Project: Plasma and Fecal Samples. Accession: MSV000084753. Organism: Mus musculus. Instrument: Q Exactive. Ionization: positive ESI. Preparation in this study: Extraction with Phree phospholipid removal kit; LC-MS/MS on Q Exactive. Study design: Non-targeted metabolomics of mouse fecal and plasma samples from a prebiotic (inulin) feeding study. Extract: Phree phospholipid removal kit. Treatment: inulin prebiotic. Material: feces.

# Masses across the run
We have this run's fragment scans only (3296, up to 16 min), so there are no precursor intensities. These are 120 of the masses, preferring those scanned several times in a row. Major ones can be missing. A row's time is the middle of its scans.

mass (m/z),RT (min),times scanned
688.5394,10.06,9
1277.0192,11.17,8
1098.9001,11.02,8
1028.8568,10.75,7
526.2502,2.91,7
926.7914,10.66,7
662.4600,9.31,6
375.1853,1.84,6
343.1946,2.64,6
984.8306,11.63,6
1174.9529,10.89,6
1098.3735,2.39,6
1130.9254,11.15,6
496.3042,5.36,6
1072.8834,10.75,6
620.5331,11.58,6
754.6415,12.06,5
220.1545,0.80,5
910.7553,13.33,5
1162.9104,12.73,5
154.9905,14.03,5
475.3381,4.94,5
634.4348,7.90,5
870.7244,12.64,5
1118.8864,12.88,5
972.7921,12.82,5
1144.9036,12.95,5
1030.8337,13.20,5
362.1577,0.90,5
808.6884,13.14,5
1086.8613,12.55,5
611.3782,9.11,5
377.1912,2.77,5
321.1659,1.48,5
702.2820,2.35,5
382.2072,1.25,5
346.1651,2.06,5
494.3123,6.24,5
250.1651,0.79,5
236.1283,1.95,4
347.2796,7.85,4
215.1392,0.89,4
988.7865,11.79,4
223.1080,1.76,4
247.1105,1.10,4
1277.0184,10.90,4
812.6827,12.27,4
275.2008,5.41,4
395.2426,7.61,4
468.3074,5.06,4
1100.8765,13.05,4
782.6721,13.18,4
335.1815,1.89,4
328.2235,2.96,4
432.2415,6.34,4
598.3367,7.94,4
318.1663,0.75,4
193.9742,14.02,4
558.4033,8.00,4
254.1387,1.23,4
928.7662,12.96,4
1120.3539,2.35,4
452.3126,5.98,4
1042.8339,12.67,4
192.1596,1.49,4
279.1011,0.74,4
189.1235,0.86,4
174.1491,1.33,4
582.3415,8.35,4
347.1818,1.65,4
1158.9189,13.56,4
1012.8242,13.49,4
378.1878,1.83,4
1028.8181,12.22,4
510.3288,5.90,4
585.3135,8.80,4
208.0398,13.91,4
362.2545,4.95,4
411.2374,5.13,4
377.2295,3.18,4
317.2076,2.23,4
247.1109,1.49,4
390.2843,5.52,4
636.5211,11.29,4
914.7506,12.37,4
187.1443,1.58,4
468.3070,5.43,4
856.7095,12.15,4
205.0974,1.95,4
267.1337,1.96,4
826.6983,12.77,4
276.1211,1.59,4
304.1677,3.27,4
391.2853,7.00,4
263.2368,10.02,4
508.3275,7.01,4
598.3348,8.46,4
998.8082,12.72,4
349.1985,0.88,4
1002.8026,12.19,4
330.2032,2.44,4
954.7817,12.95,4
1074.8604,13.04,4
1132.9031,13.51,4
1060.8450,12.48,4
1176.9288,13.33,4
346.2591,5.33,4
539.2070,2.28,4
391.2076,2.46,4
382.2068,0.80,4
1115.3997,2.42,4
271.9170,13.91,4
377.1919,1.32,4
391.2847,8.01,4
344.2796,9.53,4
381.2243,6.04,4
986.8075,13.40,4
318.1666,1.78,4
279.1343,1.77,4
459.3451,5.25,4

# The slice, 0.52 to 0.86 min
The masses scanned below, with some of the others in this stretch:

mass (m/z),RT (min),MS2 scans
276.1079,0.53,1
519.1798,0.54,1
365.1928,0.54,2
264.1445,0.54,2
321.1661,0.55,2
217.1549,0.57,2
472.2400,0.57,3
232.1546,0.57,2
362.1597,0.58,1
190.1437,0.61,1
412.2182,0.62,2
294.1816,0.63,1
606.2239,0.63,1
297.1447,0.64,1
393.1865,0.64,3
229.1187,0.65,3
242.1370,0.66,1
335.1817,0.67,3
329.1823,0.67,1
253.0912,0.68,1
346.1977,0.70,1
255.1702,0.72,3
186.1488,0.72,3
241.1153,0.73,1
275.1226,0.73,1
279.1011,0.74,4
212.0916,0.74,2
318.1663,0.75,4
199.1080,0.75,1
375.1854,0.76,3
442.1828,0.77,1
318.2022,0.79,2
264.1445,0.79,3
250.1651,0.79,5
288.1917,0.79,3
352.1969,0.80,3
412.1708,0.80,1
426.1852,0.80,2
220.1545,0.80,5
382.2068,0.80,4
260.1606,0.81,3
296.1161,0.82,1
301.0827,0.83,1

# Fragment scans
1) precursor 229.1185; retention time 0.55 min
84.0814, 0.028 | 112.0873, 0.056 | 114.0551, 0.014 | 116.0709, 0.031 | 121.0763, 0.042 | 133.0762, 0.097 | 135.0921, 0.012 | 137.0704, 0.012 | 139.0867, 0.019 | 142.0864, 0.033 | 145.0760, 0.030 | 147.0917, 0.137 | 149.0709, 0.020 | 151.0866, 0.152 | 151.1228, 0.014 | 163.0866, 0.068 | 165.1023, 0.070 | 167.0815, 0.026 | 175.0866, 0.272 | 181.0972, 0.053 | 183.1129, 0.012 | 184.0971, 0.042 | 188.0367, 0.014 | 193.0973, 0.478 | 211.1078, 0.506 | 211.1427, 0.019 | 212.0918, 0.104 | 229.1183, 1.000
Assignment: The ion is C10H17N2O4+. Likely class: Diazines.
Peaks: 84.0814: C5H10N+ loss of C5H7NO4; 116.0709: C5H10NO2+ loss of C5H7NO2; 121.0763: C7H9N2+ loss of C3H8O4; 133.0762: C8H9N2+; 142.0864: C7H12NO2+ loss of C3H5NO2; 145.0760: C9H9N2+; 147.0917: C9H11N2+; 151.0866: C8H11N2O+ loss of C2H6O3; 163.0866: C9H11N2O+; 165.1023: C9H13N2O+ loss of CH2O2 + H2O; 167.0815: C8H11N2O2+ loss of C2H6O2; 175.0866: C10H11N2O+ loss of 3 H2O; 181.0972: C9H13N2O2+ loss of CH4O2; 184.0971: C9H14NO3+ loss of CH3NO; 193.0973: C10H13N2O2+ loss of 2 H2O; 211.1078: C10H15N2O3+ loss of H2O; 212.0918: C10H14NO4+ loss of NH3; 229.1183: precursor

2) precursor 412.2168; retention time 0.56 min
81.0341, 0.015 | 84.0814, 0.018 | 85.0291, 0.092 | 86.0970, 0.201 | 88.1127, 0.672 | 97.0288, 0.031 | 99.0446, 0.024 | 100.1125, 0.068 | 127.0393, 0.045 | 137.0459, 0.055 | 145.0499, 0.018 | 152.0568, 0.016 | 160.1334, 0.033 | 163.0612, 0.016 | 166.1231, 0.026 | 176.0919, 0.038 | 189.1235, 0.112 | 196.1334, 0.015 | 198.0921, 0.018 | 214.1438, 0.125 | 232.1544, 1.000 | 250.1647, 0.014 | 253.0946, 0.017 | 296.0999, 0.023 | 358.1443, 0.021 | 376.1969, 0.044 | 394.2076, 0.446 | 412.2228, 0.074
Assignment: Ion C17H34NO10+, likely [M+H]+ of C17H33NO10; structure open. Likely class: Organooxygen compounds.
Peaks: 85.0291: C4H5O2+; 86.0970: C5H12N+; 88.1127: C5H14N+; 100.1125: C6H14N+; 127.0393: C6H7O3+; 214.1438: C11H20NO3+ loss of C6H14O7; 232.1544: C11H22NO4+ loss of C6H12O6; 376.1969: C17H30NO8+ loss of 2 H2O; 394.2076: C17H32NO9+ loss of H2O; 412.2228: precursor

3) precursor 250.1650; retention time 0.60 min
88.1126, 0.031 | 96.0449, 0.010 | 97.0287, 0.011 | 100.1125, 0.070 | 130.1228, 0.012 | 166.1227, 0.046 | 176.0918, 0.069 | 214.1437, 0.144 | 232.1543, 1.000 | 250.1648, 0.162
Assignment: Ion C11H24NO5+, likely [M+H]+ of C11H23NO5; structure open. Likely class: Organooxygen compounds.
Peaks: 100.1125: C6H14N+ loss of C5H10O5; 166.1227: C10H16NO+; 176.0918: C7H14NO4+ loss of C4H10O; 214.1437: C11H20NO3+ loss of 2 H2O; 232.1543: C11H22NO4+ loss of H2O; 250.1648: precursor
Candidates for C11H23NO5 [M+H]+, with the chance of each: 3,4,5,6-tetrahydroxy-2-(pentylamino)hexanal, CCCCCNC(C=O)C(O)C(O)C(O)CO, p=9%; CC(C)CCNCC1OC(O)(CO)C(O)C1O, p=4%; CC(C)CCNC(C=O)C(O)C(O)C(O)CO (in silico), p=3%; not listed, p=84%

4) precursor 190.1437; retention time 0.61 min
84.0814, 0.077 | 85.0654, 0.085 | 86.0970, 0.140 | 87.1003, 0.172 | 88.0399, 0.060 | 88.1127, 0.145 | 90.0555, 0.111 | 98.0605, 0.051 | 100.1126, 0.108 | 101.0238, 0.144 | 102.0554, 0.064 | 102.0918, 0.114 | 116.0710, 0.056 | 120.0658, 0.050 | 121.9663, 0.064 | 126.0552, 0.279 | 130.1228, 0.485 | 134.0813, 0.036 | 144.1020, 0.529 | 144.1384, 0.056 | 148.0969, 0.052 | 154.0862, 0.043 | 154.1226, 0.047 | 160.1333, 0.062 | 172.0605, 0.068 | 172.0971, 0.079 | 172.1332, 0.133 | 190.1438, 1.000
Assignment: Ion C9H20NO3+, likely [M+H]+ of C9H19NO3; structure open.
Peaks: 84.0814: C5H10N+ loss of C4H10O3; 85.0654: C5H9O+ loss of C4H11NO2; 86.0970: C5H12N+ loss of C4H8O3; 88.0399: C3H6NO2+ loss of C6H14O; 88.1127: C5H14N+ loss of C4H6O3; 90.0555: C3H8NO2+ loss of C6H12O; 98.0605: C5H8NO+; 100.1126: C6H14N+ loss of C3H6O3; 101.0238: C4H5O3+; 102.0554: C4H8NO2+ loss of C5H12O; 102.0918: C5H12NO+ loss of C4H8O2; 116.0710: C5H10NO2+ loss of C4H10O; 120.0658: C4H10NO3+ loss of C5H10; 130.1228: C7H16NO+ loss of C2H4O2; 134.0813: C5H12NO3+ loss of C4H8; 144.1020: C7H14NO2+ loss of C2H6O; 144.1384: C8H18NO+ loss of CH2O2; 148.0969: C6H14NO3+ loss of C3H6; 154.1226: C9H16NO+ loss of 2 H2O; 160.1333: C8H18NO2+ loss of CH2O; 172.1332: C9H18NO2+ loss of H2O; 190.1438: precursor

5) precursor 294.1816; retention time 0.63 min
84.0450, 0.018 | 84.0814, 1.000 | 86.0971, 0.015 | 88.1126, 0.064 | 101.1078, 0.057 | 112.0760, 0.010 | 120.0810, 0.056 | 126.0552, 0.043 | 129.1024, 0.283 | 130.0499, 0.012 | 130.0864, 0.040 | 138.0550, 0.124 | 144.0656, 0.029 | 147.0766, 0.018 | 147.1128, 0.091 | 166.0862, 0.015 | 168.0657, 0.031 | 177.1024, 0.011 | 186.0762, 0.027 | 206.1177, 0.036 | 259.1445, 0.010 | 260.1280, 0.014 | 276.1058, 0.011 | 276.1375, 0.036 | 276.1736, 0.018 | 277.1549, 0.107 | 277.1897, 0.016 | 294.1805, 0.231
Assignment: Likely Lysylphenylalanine, NCCCCC(N)C(=O)NC(Cc1ccccc1)C(=O)O or a close isomer (C15H23N3O3, [M+H]+). Likely class: Carboxylic acids and derivatives.
Peaks: 84.0814: C5H10N+; 88.1126: C5H14N+; 101.1078: C5H13N2+ loss of C10H11NO3; 120.0810: C8H10N+ loss of C7H14N2O3; 126.0552: C6H8NO2+ loss of C9H16N2O; 129.1024: C6H13N2O+ loss of C9H11NO2; 130.0864: C6H12NO2+ loss of C9H12N2O; 138.0550: C7H8NO2+ loss of C8H16N2O; 147.1128: C6H15N2O2+ loss of C9H9NO; 277.1549: C15H21N2O3+ loss of NH3; 294.1805: precursor

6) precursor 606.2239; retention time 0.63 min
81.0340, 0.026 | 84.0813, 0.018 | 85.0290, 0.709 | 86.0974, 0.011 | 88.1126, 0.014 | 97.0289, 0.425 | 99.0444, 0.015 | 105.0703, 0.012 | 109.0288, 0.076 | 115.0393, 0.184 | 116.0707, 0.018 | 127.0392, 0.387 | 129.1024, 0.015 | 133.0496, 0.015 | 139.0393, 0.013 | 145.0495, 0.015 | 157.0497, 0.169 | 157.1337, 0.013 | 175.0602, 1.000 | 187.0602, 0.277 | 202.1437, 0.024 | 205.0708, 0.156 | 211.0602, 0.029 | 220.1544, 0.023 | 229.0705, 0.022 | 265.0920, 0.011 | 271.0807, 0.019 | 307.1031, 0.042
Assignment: Ion C22H40NO18+, likely [M+NH4]+ of C22H36O18; structure open. Likely class: Organooxygen compounds.
Peaks: 85.0290: C4H5O2+; 97.0289: C5H5O2+; 109.0288: C6H5O2+; 115.0393: C5H7O3+; 127.0392: C6H7O3+; 157.0497: C7H9O4+; 175.0602: C7H11O5+; 187.0602: C8H11O5+; 205.0708: C8H13O6+; 307.1031: C12H19O9+

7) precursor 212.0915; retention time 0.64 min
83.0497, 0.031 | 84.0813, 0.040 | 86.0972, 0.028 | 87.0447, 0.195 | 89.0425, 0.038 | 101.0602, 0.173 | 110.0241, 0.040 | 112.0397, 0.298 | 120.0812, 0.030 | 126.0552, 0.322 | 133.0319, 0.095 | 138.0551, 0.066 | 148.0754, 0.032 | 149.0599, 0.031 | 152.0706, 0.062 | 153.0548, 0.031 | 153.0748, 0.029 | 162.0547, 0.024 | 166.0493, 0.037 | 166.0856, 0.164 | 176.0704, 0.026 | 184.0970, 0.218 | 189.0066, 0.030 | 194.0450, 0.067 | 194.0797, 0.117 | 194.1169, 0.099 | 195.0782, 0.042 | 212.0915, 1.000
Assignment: The ion is C10H14NO4+.
Peaks: 83.0497: C5H7O+ loss of C5H7NO3; 84.0813: C5H10N+ loss of C5H4O4; 87.0447: C4H7O2+ loss of C6H7NO2; 101.0602: C5H9O2+ loss of C5H5NO2; 110.0241: C5H4NO2+ loss of C5H10O2; 112.0397: C5H6NO2+ loss of C5H8O2; 120.0812: C8H10N+ loss of C2H4O4; 126.0552: C6H8NO2+ loss of C4H6O2; 138.0551: C7H8NO2+ loss of C3H6O2; 148.0754: C9H10NO+ loss of CH2O2 + H2O; 149.0599: C9H9O2+ loss of CH5NO2; 152.0706: C8H10NO2+ loss of C2H4O2; 153.0548: C8H9O3+ loss of C2H5NO; 162.0547: C9H8NO2+; 166.0493: C8H8NO3+ loss of C2H6O; 166.0856: C9H12NO2+ loss of CH2O2; 176.0704: C10H10NO2+ loss of 2 H2O; 184.0970: C9H14NO3+ loss of CO; 212.0915: precursor

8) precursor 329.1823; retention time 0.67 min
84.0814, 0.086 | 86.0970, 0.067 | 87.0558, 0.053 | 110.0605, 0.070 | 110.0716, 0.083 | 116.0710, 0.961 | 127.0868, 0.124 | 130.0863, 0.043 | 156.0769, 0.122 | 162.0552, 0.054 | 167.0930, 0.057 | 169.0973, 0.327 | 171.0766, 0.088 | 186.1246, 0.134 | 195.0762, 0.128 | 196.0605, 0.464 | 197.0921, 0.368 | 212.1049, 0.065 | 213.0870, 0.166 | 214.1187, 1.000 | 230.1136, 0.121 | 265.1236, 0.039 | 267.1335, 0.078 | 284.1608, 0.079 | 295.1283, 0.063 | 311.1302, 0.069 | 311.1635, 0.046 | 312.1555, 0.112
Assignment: [M+H]+ of C14H24N4O5; a weak lead is Val-Asn-Pro, CC(C)C(N)C(=O)NC(CC(N)=O)C(=O)N1CCCC1C(=O)O or something close to it.
Peaks: 84.0814: C5H10N+; 86.0970: C5H12N+; 87.0558: C3H7N2O+; 110.0605: C6H8NO+; 110.0716: C5H8N3+; 116.0710: C5H10NO2+; 127.0868: C6H11N2O+; 130.0863: C6H12NO2+ loss of C8H13N3O3; 156.0769: C6H10N3O2+ loss of C8H15NO3; 162.0552: C9H8NO2+; 167.0930: C7H11N4O+ loss of C7H14O4; 169.0973: C8H13N2O2+ loss of C6H12N2O3; 171.0766: C7H11N2O3+ loss of C7H14N2O2; 186.1246: C8H16N3O2+ loss of C6H9NO3; 195.0762: C9H11N2O3+ loss of C5H14N2O2; 196.0605: C9H10NO4+ loss of C5H15N3O; 197.0921: C9H13N2O3+ loss of C5H12N2O2; 213.0870: C9H13N2O4+ loss of C5H12N2O; 214.1187: C9H16N3O3+ loss of C5H9NO2; 230.1136: C9H16N3O4+ loss of C5H9NO; 267.1335: C13H19N2O4+ loss of CH6N2O; 284.1608: C13H22N3O4+ loss of CH3NO; 312.1555: C14H22N3O5+ loss of NH3
Candidates for C14H24N4O5 [M+H]+, with the chance of each: Val-Asn-Pro, CC(C)C(N)C(=O)NC(CC(N)=O)C(=O)N1CCCC1C(=O)O, p=41%; not listed, p=59%

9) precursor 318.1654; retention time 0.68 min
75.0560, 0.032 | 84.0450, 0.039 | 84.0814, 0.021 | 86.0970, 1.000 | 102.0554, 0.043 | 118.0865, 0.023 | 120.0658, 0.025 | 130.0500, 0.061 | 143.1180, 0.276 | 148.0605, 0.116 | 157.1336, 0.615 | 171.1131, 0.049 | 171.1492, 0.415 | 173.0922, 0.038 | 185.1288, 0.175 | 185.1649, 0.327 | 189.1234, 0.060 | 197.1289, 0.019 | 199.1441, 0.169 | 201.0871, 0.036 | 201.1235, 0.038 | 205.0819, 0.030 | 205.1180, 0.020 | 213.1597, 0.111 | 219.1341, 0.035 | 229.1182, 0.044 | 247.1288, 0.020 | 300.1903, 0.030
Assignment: Ion C13H24N3O6+, likely [M+H]+ of C13H23N3O6; structure open. Likely class: Polypeptides.
Peaks: 86.0970: C5H12N+; 102.0554: C4H8NO2+; 130.0500: C5H8NO3+ loss of C8H16N2O3; 143.1180: C7H15N2O+ loss of C6H9NO5; 148.0605: C5H10NO4+ loss of C8H14N2O2; 157.1336: C8H17N2O+ loss of C5H7NO5; 171.1131: C8H15N2O2+ loss of C5H9NO4; 171.1492: C9H19N2O+ loss of C4H5NO5; 185.1288: C9H17N2O2+ loss of C4H7NO4; 185.1649: C10H21N2O+ loss of C3H3NO5; 189.1234: C8H17N2O3+ loss of C5H7NO3; 199.1441: C10H19N2O2+ loss of C3H5NO4; 213.1597: C11H21N2O2+ loss of C2H3NO4; 229.1182: C10H17N2O4+ loss of C3H7NO2

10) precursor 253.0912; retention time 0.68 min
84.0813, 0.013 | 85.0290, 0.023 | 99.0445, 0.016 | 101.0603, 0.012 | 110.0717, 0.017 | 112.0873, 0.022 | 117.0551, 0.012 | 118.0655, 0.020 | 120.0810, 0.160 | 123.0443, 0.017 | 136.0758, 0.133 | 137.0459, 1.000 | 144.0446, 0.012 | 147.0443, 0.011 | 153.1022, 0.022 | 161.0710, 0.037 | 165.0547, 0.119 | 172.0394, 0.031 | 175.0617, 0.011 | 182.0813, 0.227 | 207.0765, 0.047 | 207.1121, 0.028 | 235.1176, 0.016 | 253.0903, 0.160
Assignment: Ion C10H13N4O4+, likely [M+H]+ of C10H12N4O4; structure open.
Peaks: 120.0810: C8H10N+ loss of C2H3N3O4; 136.0758: C8H10NO+ loss of C2H3N3O3; 137.0459: C5H5N4O+ loss of C5H8O3; 182.0813: C9H12NO3+ loss of CHN3O
Candidates for C10H12N4O4 [M+H]+, with the chance of each: Deoxyinosine, O=c1[nH]cnc2c1ncn2C1CC(O)C(CO)O1, p=19%; O=c1[nH]cnc2c1ncn2C1OC(CO)CC1O, p=6%; not listed, p=75%

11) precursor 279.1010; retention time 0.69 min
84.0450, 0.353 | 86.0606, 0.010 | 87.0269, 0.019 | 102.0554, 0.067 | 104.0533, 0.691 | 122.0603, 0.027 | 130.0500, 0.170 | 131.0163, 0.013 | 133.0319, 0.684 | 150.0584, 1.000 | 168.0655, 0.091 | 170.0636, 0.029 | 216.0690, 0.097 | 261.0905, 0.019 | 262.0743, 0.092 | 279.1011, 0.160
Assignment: Level 2: gamma-Glutamylmethionine | C10H18N2O5S | [M+H]+ | CSCCC(NC(=O)CCC(N)C(=O)O)C(=O)O. Compound class: Carboxylic acids and derivatives.
Peaks: 84.0450: C4H6NO+ loss of C6H13NO4S; 86.0606: C4H8NO+ loss of C6H11NO4S; 87.0269: C4H7S+ loss of C6H12N2O5; 102.0554: C4H8NO2+ from *CCC(N)C(=O)O; 104.0533: C4H10NS+ loss of C6H9NO5; 122.0603: C7H8NO+; 130.0500: C5H8NO3+ from *C(=O)CCC(N)C(=O)O; 131.0163: C5H7O2S+ loss of C5H12N2O3; 133.0319: C5H9O2S+ from *C(CCSC)C(=O)O; 150.0584: C5H12NO2S+ from *NC(CCSC)C(=O)O; 168.0655: C8H10NO3+; 170.0636: C8H12NOS+ loss of C2H7NO4; 216.0690: C9H14NO3S+ loss of CH5NO2; 261.0905: C10H17N2O4S+ loss of H2O; 262.0743: C10H16NO5S+ loss of NH3; 279.1011: precursor

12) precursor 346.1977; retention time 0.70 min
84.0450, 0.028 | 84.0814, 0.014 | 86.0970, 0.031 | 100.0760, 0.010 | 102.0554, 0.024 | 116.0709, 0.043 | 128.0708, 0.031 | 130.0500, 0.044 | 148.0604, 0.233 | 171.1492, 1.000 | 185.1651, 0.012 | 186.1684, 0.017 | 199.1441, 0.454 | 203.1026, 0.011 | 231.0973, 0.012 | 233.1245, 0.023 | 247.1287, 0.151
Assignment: [M+H]+ of C15H27N3O6; a weak lead is Val-Val-Glu, CC(C)C(N)C(=O)NC(C(=O)NC(CCC(=O)O)C(=O)O)C(C)C or something close to it. Likely class: Polypeptides.
Peaks: 116.0709: C5H10NO2+; 130.0500: C5H8NO3+; 148.0604: C5H10NO4+ loss of C10H18N2O2; 171.1492: C9H19N2O+ loss of C6H9NO5; 199.1441: C10H19N2O2+ loss of C5H9NO4; 247.1287: C10H19N2O5+ loss of C5H9NO

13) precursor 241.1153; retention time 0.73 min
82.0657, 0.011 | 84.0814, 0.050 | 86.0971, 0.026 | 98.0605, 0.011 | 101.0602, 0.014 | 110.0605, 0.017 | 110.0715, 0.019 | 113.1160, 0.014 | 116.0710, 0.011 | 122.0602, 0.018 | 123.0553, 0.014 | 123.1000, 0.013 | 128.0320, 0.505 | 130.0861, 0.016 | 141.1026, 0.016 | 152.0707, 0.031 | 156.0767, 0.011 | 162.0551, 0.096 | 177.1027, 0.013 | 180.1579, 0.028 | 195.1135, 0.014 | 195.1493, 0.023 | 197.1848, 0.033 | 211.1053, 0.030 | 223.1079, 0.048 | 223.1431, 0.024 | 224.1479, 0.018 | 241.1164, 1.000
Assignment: Ion C9H18N2NaO4+, likely [M+Na]+ of C9H18N2O4; structure open. Likely class: Carboxylic acids and derivatives.
Peaks: 84.0814: C5H10N+ loss of C4H8NNaO4; 86.0971: C5H12N+ loss of C4H6NNaO4; 128.0320: C3H7NNaO3+ loss of C6H11NO; 152.0707: C8H10NO2+; 211.1053: C8H16N2NaO3+ loss of CH2O; 241.1164: precursor

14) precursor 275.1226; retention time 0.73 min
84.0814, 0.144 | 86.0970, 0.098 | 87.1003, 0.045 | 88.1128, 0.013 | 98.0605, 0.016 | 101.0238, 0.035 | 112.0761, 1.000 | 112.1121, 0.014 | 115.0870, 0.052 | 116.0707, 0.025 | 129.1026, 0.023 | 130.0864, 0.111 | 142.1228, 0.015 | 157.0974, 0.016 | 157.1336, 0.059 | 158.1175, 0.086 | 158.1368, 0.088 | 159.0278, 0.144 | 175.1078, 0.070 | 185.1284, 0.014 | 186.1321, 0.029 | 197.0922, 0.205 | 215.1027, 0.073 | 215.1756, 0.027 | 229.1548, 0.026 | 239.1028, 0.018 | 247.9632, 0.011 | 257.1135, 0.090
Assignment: Ion C11H19N2O6+, likely [M+H]+ of C11H18N2O6; structure open. Likely class: Carboxylic acids and derivatives.
Peaks: 84.0814: C5H10N+ loss of C6H9NO6; 86.0970: C5H12N+ loss of C6H7NO6; 112.0761: C6H10NO+ loss of C5H9NO5; 115.0870: C5H11N2O+ loss of C6H8O5; 130.0864: C6H12NO2+ loss of C5H7NO4; 157.1336: C8H17N2O+ loss of C3H2O5; 158.1175: C8H16NO2+ loss of C3H3NO4; 175.1078: C7H15N2O3+ loss of C4H4O3; 197.0922: C9H13N2O3+ loss of C2H6O3; 215.1027: C9H15N2O4+ loss of C2H4O2; 257.1135: C11H17N2O5+ loss of H2O
Candidates for C11H18N2O6 [M+H]+, with the chance of each: CC(=O)NCCCC(NC(=O)CCC(=O)O)C(=O)O (in silico), p=16%; CC(=O)NC(CCCNC(=O)CCC(=O)O)C(=O)O (in silico), p=5%; not listed, p=79%

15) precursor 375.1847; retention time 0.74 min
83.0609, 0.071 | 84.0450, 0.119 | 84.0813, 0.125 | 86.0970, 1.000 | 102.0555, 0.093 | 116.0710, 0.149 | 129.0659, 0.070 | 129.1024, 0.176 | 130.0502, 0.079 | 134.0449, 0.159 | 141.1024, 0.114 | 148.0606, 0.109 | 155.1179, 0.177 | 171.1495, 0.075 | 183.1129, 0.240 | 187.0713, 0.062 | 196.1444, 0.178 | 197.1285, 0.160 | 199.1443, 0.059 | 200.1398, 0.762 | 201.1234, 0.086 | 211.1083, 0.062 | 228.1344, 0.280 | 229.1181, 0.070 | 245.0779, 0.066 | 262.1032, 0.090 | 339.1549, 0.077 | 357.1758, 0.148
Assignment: Ion C15H27N4O7+, likely [M+H]+ of C15H26N4O7; structure open.
Peaks: 83.0609: C4H7N2+; 84.0450: C4H6NO+; 84.0813: C5H10N+; 86.0970: C5H12N+; 102.0555: C4H8NO2+; 116.0710: C5H10NO2+; 129.0659: C5H9N2O2+; 129.1024: C6H13N2O+; 130.0502: C5H8NO3+; 134.0449: C4H8NO4+; 141.1024: C7H13N2O+; 148.0606: C5H10NO4+; 155.1179: C8H15N2O+; 171.1495: C9H19N2O+; 183.1129: C9H15N2O2+ loss of C6H12N2O5; 187.0713: C7H11N2O4+ loss of C8H16N2O3; 196.1444: C10H18N3O+ loss of C5H9NO6; 197.1285: C10H17N2O2+ loss of C5H10N2O5; 199.1443: C10H19N2O2+ loss of C5H8N2O5; 200.1398: C9H18N3O2+ loss of C6H9NO5; 201.1234: C9H17N2O3+ loss of C6H10N2O4; 211.1083: C10H15N2O3+ loss of C5H12N2O4; 228.1344: C10H18N3O3+ loss of C5H9NO4; 229.1181: C10H17N2O4+ loss of C5H10N2O3; 245.0779: C9H13N2O6+ loss of C6H14N2O; 262.1032: C9H16N3O6+ loss of C6H11NO; 357.1758: C15H25N4O6+ loss of H2O

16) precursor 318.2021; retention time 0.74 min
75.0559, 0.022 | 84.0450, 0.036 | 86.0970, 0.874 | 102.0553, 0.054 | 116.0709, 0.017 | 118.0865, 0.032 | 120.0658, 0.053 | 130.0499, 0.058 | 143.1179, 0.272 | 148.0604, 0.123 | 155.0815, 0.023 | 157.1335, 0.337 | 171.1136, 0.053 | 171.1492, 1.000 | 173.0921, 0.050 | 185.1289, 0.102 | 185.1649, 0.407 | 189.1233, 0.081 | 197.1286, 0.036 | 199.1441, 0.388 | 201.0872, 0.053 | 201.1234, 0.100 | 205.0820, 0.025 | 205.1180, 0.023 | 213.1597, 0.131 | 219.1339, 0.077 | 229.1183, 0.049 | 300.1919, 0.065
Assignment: Ion C14H28N3O5+, likely [M+H]+ of C14H27N3O5; structure open.
Peaks: 86.0970: C5H12N+; 102.0553: C4H8NO2+; 120.0658: C4H10NO3+ loss of C10H18N2O2; 130.0499: C5H8NO3+ loss of C9H20N2O2; 143.1179: C7H15N2O+ loss of C7H13NO4; 148.0604: C5H10NO4+ loss of C9H18N2O; 157.1335: C8H17N2O+ loss of C6H11NO4; 171.1136: C8H15N2O2+ loss of C6H13NO3; 171.1492: C9H19N2O+ loss of C5H9NO4; 173.0921: C7H13N2O3+ loss of C7H15NO2; 185.1289: C9H17N2O2+ loss of C5H11NO3; 185.1649: C10H21N2O+ loss of C4H7NO4; 189.1233: C8H17N2O3+ loss of C6H11NO2; 199.1441: C10H19N2O2+ loss of C4H9NO3; 201.0872: C8H13N2O4+ loss of C6H15NO; 201.1234: C9H17N2O3+ loss of C5H11NO2; 213.1597: C11H21N2O2+ loss of C3H7NO3; 219.1339: C9H19N2O4+ loss of C5H9NO; 229.1183: C10H17N2O4+ loss of C4H11NO; 300.1919: C14H26N3O4+ loss of H2O

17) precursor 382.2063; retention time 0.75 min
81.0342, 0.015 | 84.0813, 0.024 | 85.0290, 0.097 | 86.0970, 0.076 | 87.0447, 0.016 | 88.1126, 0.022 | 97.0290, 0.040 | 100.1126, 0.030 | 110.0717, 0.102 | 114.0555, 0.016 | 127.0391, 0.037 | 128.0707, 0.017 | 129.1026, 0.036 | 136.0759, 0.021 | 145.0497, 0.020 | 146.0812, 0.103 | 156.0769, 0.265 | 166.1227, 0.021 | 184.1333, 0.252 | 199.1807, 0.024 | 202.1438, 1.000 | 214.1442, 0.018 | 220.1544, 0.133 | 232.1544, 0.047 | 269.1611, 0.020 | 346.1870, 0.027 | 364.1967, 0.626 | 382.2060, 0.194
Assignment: Ion C16H32NO9+, likely [M+H]+ of C16H31NO9; structure open. Likely class: Organooxygen compounds.
Peaks: 85.0290: C4H5O2+; 86.0970: C5H12N+; 146.0812: C6H12NO3+; 184.1333: C10H18NO2+ loss of C6H14O7; 202.1438: C10H20NO3+ loss of C6H12O6; 220.1544: C10H22NO4+ loss of C6H10O5; 232.1544: C11H22NO4+ loss of C5H10O5; 364.1967: C16H30NO8+ loss of H2O; 382.2060: precursor

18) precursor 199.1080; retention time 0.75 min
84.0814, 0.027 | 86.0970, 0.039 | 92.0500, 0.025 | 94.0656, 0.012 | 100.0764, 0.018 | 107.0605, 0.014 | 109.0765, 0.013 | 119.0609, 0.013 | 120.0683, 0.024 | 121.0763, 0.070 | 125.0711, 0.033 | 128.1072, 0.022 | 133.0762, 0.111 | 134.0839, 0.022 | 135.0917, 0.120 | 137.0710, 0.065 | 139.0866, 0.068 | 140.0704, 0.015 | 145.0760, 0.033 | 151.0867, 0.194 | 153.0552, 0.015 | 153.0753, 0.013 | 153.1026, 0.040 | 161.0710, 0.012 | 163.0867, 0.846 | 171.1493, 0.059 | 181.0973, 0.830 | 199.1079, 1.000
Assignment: Ion C9H15N2O3+, likely [M+H]+ of C9H14N2O3; structure open. Likely class: Diazines.
Peaks: 86.0970: C5H12N+ loss of C4H3NO3; 121.0763: C7H9N2+ loss of C2H6O3; 133.0762: C8H9N2+; 135.0917: C8H11N2+ loss of CH2O2 + H2O; 137.0710: C7H9N2O+ loss of C2H6O2; 139.0866: C7H11N2O+ loss of C2H4O2; 151.0867: C8H11N2O+ loss of CH4O2; 153.1026: C8H13N2O+ loss of CH2O2; 163.0867: C9H11N2O+ loss of 2 H2O; 181.0973: C9H13N2O2+ loss of H2O; 199.1079: precursor
Candidates for C9H14N2O3 [M+H]+, with the chance of each: 2-Methyl-3-(2',3',4'-trihydroxybutyl)pyrazine, Cc1nccnc1CC(O)C(O)CO, p=26%; 4-(6-methylpyrazin-2-yl)butane-1,2,3-triol, Cc1cncc(CC(O)C(O)CO)n1, p=22%; not listed, p=52%

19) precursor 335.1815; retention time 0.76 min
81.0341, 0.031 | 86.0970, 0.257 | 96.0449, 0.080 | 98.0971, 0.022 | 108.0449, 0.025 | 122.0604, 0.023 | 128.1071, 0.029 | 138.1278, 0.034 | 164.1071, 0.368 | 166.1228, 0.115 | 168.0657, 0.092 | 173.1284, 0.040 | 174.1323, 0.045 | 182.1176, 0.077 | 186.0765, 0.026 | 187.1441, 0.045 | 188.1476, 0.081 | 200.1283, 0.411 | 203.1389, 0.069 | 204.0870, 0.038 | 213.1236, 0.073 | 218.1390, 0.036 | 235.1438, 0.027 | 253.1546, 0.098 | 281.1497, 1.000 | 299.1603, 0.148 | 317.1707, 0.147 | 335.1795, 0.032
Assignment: Ion C14H27N2O7+, likely [M+H]+ of C14H26N2O7; structure open.
Peaks: 86.0970: C5H12N+; 96.0449: C5H6NO+; 164.1071: C10H14NO+; 166.1228: C10H16NO+ loss of C4H11NO6; 168.0657: C8H10NO3+; 173.1284: C8H17N2O2+ loss of C6H10O5; 182.1176: C10H16NO2+ loss of C4H11NO5; 187.1441: C9H19N2O2+ loss of C5H8O5; 200.1283: C10H18NO3+ loss of C4H9NO4; 203.1389: C9H19N2O3+ loss of C5H8O4; 213.1236: C10H17N2O3+ loss of C4H10O4; 253.1546: C13H21N2O3+; 281.1497: C14H21N2O4+ loss of 3 H2O; 299.1603: C14H23N2O5+ loss of 2 H2O; 317.1707: C14H25N2O6+ loss of H2O; 335.1795: precursor

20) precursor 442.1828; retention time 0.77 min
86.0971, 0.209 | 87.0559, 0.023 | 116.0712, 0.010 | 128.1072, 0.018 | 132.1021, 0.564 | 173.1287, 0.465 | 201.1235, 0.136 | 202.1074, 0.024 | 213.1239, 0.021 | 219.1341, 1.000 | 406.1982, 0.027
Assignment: Ranked ion formulas (unconfirmed): C19H28N3O9+ 0.38; C20H32N3O4S2+ 0.15. Small ions: 86.0971 C5H12N+.

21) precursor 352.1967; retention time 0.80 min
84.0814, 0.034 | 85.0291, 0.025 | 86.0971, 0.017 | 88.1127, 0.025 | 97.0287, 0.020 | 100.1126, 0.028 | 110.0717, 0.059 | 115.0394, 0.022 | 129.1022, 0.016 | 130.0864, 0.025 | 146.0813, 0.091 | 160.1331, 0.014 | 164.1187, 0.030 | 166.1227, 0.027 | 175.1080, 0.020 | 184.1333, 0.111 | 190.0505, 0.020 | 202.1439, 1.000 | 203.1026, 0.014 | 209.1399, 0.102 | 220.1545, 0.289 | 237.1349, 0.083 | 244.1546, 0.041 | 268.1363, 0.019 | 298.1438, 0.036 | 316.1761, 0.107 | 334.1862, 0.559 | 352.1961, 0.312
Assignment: Ion C15H30NO8+, likely [M+H]+ of C15H29NO8; structure open.
Peaks: 146.0813: C6H12NO3+; 184.1333: C10H18NO2+ loss of C5H12O6; 202.1439: C10H20NO3+ loss of C5H10O5; 209.1399: C9H21O5+ loss of C6H9NO3; 220.1545: C10H22NO4+ loss of C5H8O4; 237.1349: C10H21O6+ loss of C5H9NO2; 244.1546: C12H22NO4+ loss of C3H8O4; 316.1761: C15H26NO6+ loss of 2 H2O; 334.1862: C15H28NO7+ loss of H2O; 352.1961: precursor

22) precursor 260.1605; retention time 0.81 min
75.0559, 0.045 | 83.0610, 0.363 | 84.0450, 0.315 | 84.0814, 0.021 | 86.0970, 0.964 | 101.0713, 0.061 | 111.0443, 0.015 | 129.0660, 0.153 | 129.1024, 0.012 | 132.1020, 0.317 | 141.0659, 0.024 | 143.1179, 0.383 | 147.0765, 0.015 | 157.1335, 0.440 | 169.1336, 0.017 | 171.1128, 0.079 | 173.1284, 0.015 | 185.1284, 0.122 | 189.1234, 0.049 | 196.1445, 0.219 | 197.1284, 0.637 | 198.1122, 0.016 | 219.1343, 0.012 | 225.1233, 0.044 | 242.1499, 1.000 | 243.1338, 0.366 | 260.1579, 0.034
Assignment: Ion C11H22N3O4+, likely [M+H]+ of C11H21N3O4; structure open. Likely class: Carboxylic acids and derivatives.
Peaks: 75.0559: C2H7N2O+ loss of C9H15NO3; 83.0610: C4H7N2+ loss of C7H15NO4; 84.0450: C4H6NO+ loss of C7H16N2O3; 86.0970: C5H12N+ loss of C6H10N2O4; 101.0713: C4H9N2O+ loss of C7H13NO3; 129.0660: C5H9N2O2+ loss of C6H13NO2; 132.1020: C6H14NO2+ loss of C5H8N2O2; 143.1179: C7H15N2O+ loss of C4H7NO3; 157.1335: C8H17N2O+ loss of C3H5NO3; 171.1128: C8H15N2O2+ loss of C3H7NO2; 185.1284: C9H17N2O2+ loss of C2H5NO2; 189.1234: C8H17N2O3+ loss of C3H5NO; 196.1445: C10H18N3O+ loss of CH2O2 + H2O; 197.1284: C10H17N2O2+ loss of CH5NO2; 225.1233: C11H17N2O3+ loss of H2O + NH3; 242.1499: C11H20N3O3+ loss of H2O; 243.1338: C11H19N2O4+ loss of NH3; 260.1579: precursor
Candidates for C11H21N3O4 [M+H]+, with the chance of each: Gln-Ile, CCC(C)C(NC(=O)C(N)CCC(N)=O)C(=O)O, p=10%; Gln-Leu, CC(C)CC(NC(=O)C(N)CCC(N)=O)C(=O)O, p=6%; not listed, p=84%

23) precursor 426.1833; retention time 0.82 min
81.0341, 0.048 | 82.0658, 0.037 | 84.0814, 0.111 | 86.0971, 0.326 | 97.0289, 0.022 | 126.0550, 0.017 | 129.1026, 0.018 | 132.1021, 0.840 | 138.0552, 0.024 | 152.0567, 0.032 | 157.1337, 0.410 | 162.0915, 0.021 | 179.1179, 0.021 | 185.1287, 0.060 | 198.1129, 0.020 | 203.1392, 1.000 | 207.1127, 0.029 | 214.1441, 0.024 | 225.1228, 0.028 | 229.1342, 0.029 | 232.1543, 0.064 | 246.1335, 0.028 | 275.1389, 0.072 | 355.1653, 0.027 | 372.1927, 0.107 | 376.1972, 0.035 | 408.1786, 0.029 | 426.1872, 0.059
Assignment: Small ions: 86.0971 C5H12N+, 84.0814 C5H10N+.

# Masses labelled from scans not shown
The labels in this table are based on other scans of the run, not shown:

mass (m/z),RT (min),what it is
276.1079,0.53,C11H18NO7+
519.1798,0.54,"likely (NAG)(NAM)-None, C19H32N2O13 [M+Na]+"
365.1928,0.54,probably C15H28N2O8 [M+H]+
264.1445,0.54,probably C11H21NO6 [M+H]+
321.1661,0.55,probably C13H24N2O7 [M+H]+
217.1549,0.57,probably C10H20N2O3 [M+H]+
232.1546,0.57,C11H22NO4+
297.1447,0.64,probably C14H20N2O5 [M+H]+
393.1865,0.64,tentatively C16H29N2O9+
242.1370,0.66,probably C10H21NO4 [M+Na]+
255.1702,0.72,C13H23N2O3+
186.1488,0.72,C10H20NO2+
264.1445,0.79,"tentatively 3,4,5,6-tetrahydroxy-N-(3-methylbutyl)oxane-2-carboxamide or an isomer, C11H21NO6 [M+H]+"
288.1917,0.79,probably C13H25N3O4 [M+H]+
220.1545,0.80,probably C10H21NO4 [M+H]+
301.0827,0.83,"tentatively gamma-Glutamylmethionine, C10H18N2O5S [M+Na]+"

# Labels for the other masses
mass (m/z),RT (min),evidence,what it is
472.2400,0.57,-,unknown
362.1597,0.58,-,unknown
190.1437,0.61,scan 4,probably C9H19NO3 [M+H]+
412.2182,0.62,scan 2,probably C17H33NO10 [M+H]+
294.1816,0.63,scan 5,"likely Lysylphenylalanine or an isomer, C15H23N3O3 [M+H]+"
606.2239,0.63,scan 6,probably C22H36O18 [M+NH4]+
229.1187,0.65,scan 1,C10H17N2O4+
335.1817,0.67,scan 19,probably C14H26N2O7 [M+H]+
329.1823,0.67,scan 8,"tentatively Val-Asn-Pro or an isomer, C14H24N4O5 [M+H]+"
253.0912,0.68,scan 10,probably C10H12N4O4 [M+H]+
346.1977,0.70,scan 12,"tentatively Val-Val-Glu or an isomer, C15H27N3O6 [M+H]+"
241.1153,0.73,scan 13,probably C9H18N2O4 [M+Na]+
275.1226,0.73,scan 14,probably C11H18N2O6 [M+H]+
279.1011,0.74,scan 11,"putatively gamma-Glutamylmethionine, C10H18N2O5S [M+H]+"
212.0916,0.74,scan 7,C10H14NO4+
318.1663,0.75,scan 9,probably C13H23N3O6 [M+H]+
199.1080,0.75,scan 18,probably C9H14N2O3 [M+H]+
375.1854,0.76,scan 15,probably C15H26N4O7 [M+H]+
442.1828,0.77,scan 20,unknown
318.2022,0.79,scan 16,probably C14H27N3O5 [M+H]+
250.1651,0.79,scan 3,probably C11H23NO5 [M+H]+
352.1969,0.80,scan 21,probably C15H29NO8 [M+H]+
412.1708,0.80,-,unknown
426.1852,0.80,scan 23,unknown
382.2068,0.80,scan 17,probably C16H31NO9 [M+H]+
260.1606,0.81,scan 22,probably C11H21N3O4 [M+H]+
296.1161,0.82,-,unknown